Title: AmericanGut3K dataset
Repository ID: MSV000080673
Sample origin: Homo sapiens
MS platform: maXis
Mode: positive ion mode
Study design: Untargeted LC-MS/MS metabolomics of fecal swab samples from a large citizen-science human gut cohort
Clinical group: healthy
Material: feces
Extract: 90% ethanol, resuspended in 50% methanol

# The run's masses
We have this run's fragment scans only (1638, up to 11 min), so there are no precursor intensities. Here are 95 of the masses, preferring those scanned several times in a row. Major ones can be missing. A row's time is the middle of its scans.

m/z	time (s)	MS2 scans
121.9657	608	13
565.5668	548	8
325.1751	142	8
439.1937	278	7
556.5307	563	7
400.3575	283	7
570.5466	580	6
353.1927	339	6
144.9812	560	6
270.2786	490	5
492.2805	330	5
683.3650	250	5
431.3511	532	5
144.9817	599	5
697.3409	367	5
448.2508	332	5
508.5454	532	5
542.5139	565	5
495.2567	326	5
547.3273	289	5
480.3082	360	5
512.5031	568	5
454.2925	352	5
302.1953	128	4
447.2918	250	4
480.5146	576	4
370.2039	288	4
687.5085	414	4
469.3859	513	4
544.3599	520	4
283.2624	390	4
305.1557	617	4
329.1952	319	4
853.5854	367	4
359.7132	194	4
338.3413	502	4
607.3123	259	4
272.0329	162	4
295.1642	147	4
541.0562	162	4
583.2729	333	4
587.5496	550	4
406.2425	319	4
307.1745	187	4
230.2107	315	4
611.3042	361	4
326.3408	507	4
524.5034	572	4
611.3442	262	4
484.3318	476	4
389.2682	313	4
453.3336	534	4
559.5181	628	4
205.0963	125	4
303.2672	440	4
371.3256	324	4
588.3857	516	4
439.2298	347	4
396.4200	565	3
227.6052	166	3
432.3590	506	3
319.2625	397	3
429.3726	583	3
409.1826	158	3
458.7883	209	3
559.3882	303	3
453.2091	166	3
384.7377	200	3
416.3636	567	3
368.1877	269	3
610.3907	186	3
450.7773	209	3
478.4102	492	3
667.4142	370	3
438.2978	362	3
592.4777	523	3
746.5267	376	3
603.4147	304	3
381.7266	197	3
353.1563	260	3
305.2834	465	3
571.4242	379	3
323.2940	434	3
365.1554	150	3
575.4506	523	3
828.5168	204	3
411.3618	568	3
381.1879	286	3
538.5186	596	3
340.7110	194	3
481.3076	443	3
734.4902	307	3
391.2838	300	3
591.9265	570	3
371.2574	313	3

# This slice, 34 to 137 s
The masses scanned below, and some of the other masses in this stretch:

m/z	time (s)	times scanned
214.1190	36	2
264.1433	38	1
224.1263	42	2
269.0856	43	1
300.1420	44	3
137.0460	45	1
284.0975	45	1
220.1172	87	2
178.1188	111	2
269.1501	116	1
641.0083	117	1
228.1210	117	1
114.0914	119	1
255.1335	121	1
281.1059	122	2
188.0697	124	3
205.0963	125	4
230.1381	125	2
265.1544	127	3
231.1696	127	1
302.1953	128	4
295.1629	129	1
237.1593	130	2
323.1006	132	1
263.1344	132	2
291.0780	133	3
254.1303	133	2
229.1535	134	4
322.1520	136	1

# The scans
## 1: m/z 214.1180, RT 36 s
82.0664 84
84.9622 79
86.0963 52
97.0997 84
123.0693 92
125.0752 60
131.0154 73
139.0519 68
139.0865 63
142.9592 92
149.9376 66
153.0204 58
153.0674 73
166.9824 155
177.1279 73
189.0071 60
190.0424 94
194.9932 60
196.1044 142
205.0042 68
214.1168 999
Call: Tentative composition C9H16N3O3+. This scan alone may not settle the call.

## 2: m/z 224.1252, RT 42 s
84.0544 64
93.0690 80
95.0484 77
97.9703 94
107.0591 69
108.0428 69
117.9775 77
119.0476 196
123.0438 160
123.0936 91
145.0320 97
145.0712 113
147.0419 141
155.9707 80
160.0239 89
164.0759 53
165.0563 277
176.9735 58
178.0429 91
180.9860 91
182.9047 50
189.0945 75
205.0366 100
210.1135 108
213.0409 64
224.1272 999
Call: Small ions: 93.0690 C7H9+.

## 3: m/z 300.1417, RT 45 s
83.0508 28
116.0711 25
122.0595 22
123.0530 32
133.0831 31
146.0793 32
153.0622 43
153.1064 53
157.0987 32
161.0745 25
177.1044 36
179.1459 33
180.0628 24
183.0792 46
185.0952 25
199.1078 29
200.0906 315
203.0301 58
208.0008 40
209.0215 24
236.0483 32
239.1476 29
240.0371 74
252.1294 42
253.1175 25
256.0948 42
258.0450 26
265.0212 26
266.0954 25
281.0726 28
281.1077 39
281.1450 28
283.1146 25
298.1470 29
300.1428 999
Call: Composition C12H23NNaO6+; not identified further. Another ion of the same compound would help confirm this.

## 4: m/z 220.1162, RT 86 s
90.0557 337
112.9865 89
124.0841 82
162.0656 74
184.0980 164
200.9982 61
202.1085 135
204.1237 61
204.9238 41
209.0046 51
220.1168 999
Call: Tentative composition C9H18NO5+. This scan alone may not settle the call.

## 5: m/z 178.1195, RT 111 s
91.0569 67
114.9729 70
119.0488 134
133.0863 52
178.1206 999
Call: Tentative composition C9H17NNaO+. This scan alone may not settle the call.

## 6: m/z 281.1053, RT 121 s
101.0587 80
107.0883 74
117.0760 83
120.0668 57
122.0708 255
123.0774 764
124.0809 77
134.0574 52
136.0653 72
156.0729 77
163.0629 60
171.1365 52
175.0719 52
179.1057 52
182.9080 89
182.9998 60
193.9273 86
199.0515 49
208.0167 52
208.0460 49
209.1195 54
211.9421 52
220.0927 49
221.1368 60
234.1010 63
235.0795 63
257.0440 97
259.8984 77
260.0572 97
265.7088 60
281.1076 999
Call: Tentative composition C12H17N4O2S+. This scan alone may not settle the call.

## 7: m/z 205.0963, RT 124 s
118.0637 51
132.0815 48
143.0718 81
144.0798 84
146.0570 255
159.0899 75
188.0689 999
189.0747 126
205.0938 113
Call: Composition C11H13N2O2+; not identified further. This scan alone may not settle the call.

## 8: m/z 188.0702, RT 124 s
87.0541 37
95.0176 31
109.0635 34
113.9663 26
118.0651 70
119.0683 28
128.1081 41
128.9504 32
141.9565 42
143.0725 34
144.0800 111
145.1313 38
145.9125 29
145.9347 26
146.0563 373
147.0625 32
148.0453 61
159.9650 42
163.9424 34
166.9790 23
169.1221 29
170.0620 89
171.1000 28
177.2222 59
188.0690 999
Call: Composition C11H10NO2+; not identified further.

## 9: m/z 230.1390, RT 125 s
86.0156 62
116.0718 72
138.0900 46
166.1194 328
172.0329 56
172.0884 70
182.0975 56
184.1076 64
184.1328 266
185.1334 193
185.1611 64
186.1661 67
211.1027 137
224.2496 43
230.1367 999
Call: Tentative composition C11H20NO4+.

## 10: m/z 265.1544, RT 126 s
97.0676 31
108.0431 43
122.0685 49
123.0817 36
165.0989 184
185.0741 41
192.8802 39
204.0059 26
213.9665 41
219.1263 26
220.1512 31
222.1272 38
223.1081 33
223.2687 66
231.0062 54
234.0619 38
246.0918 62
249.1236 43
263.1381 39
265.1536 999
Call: Composition C14H21N2O3+; not identified further. This scan alone may not settle the call.

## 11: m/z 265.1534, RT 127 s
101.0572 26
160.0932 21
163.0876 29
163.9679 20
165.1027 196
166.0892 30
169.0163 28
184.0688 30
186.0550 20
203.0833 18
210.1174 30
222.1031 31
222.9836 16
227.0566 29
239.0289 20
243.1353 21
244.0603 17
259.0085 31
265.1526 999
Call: Tentative composition C14H21N2O3+. This scan alone may not settle the call.

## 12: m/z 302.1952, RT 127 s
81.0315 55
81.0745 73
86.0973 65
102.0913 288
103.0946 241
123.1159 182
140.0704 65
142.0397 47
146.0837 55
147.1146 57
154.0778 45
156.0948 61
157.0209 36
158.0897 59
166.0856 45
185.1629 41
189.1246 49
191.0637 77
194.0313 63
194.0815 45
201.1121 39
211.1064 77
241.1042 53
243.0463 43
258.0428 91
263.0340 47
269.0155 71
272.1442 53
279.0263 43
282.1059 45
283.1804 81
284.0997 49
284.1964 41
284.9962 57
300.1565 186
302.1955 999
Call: Tentative composition C15H28NO5+. This scan alone may not settle the call.

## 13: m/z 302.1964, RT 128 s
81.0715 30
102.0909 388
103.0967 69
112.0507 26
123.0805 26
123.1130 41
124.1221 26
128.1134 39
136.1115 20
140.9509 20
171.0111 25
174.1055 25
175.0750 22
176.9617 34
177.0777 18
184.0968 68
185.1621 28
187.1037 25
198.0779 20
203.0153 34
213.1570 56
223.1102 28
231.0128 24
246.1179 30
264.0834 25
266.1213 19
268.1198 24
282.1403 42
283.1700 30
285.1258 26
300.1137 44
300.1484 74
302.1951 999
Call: Tentative composition C15H28NO5+. Confidence 0.58.
Annotated peaks:
m/z 102.0909 C5H12NO+
m/z 123.0805 C8H11O+
m/z 136.1115 C9H14N+
m/z 184.0968 C9H14NO3+
m/z 302.1951 precursor

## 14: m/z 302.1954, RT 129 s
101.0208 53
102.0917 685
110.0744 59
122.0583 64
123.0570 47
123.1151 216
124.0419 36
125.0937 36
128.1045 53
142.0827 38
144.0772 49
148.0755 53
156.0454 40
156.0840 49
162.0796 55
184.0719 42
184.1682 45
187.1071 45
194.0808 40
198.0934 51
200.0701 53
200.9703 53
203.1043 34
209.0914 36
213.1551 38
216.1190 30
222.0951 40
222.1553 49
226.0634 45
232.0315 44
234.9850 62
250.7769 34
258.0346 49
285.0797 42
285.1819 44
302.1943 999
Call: C15H28NO5+; most likely C15H27NO5 as [M+H]+. No structure assigned. Confidence 0.77.
Possible structures for C15H27NO5 [M+H]+ (probability):
CCON1C(C)(C)CC(OC(=O)CCC(=O)O)CC1(C)C 14%
CC1(C)CC(OC(=O)CCC(=O)O)CC(C)(C)N1CCO 10%
something else 76%
Annotated peaks:
m/z 102.0917 C5H12NO+
m/z 148.0755 C9H10NO+
m/z 184.1682 C11H22NO+
m/z 302.1943 precursor

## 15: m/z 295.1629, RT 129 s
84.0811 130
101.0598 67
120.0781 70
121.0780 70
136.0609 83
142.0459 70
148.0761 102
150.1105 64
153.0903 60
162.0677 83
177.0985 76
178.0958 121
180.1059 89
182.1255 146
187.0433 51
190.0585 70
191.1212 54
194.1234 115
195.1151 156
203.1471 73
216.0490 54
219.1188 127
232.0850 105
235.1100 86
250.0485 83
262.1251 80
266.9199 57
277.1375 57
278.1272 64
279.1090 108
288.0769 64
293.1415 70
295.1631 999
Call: Tentative composition C15H23N2O4+. This scan alone may not settle the call.

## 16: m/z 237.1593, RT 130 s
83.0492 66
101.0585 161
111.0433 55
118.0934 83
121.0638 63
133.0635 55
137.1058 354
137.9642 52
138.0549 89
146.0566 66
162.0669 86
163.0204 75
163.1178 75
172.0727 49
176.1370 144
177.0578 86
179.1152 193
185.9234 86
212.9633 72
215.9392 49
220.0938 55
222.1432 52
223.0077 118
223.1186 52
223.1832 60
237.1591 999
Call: Tentative composition C13H21N2O2+.

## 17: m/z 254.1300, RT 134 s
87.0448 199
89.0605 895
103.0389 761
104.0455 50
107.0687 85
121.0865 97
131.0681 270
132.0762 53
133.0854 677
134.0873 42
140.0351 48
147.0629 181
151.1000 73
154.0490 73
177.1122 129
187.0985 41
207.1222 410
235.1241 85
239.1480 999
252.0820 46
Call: No confident match or formula.

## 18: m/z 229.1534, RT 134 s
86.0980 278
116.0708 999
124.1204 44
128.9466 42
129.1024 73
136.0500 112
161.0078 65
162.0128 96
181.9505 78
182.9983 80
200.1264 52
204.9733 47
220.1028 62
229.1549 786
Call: C11H21N2O3+; most likely C11H20N2O3 as [M+H]+. No structure assigned. This scan alone may not settle the call. Confidence 0.92.
Possible structures for C11H20N2O3 [M+H]+ (probability):
H-Ile-Pro-OH, CCC(C)C(N)C(=O)N1CCCC1C(=O)O 26%
Leucylproline, CC(C)CC(N)C(=O)N1CCCC1C(=O)O 15%
something else 59%
Annotated peaks:
m/z 116.0708 C5H10NO2+
m/z 129.1024 C6H13N2O+
m/z 200.1264 C10H18NO3+ (CH3N lost)
m/z 229.1549 precursor

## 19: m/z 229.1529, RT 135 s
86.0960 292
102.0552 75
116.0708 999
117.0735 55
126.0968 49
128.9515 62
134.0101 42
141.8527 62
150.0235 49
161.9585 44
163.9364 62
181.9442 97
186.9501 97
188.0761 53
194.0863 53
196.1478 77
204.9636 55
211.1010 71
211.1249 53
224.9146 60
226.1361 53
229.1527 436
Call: C11H21N2O3+; most likely C11H20N2O3 as [M+H]+. No structure assigned. Confidence 0.88. Likely class: Carboxylic acids and derivatives. This scan alone may not settle the call.
Annotated peaks:
m/z 86.0960 C5H12N+
m/z 102.0552 C4H8NO2+
m/z 116.0708 C5H10NO2+
m/z 229.1527 precursor

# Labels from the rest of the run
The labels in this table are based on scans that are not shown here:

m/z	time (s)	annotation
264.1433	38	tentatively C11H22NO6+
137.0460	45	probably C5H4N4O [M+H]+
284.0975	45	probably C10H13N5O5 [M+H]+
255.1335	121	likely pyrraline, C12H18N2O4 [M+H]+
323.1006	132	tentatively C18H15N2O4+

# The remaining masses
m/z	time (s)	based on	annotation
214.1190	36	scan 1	tentatively C9H16N3O3+
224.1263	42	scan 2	unknown
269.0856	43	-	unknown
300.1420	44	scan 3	probably C12H23NNaO6+
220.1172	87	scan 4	tentatively C9H18NO5+
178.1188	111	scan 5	tentatively C9H17NNaO+
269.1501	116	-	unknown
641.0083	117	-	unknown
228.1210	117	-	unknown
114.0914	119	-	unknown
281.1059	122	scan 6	tentatively C12H17N4O2S+
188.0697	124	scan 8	probably C11H10NO2+
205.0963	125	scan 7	probably C11H13N2O2+
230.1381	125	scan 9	tentatively C11H20NO4+
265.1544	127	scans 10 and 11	probably C14H21N2O3+
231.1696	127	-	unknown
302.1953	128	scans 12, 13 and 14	probably C15H27NO5 [M+H]+
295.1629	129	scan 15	tentatively C15H23N2O4+
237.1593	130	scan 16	tentatively C13H21N2O2+
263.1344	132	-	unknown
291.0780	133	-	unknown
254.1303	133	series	probably an ethoxylated polymer, in a series with steps of C2H4O
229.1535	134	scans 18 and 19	probably C11H20N2O3 [M+H]+
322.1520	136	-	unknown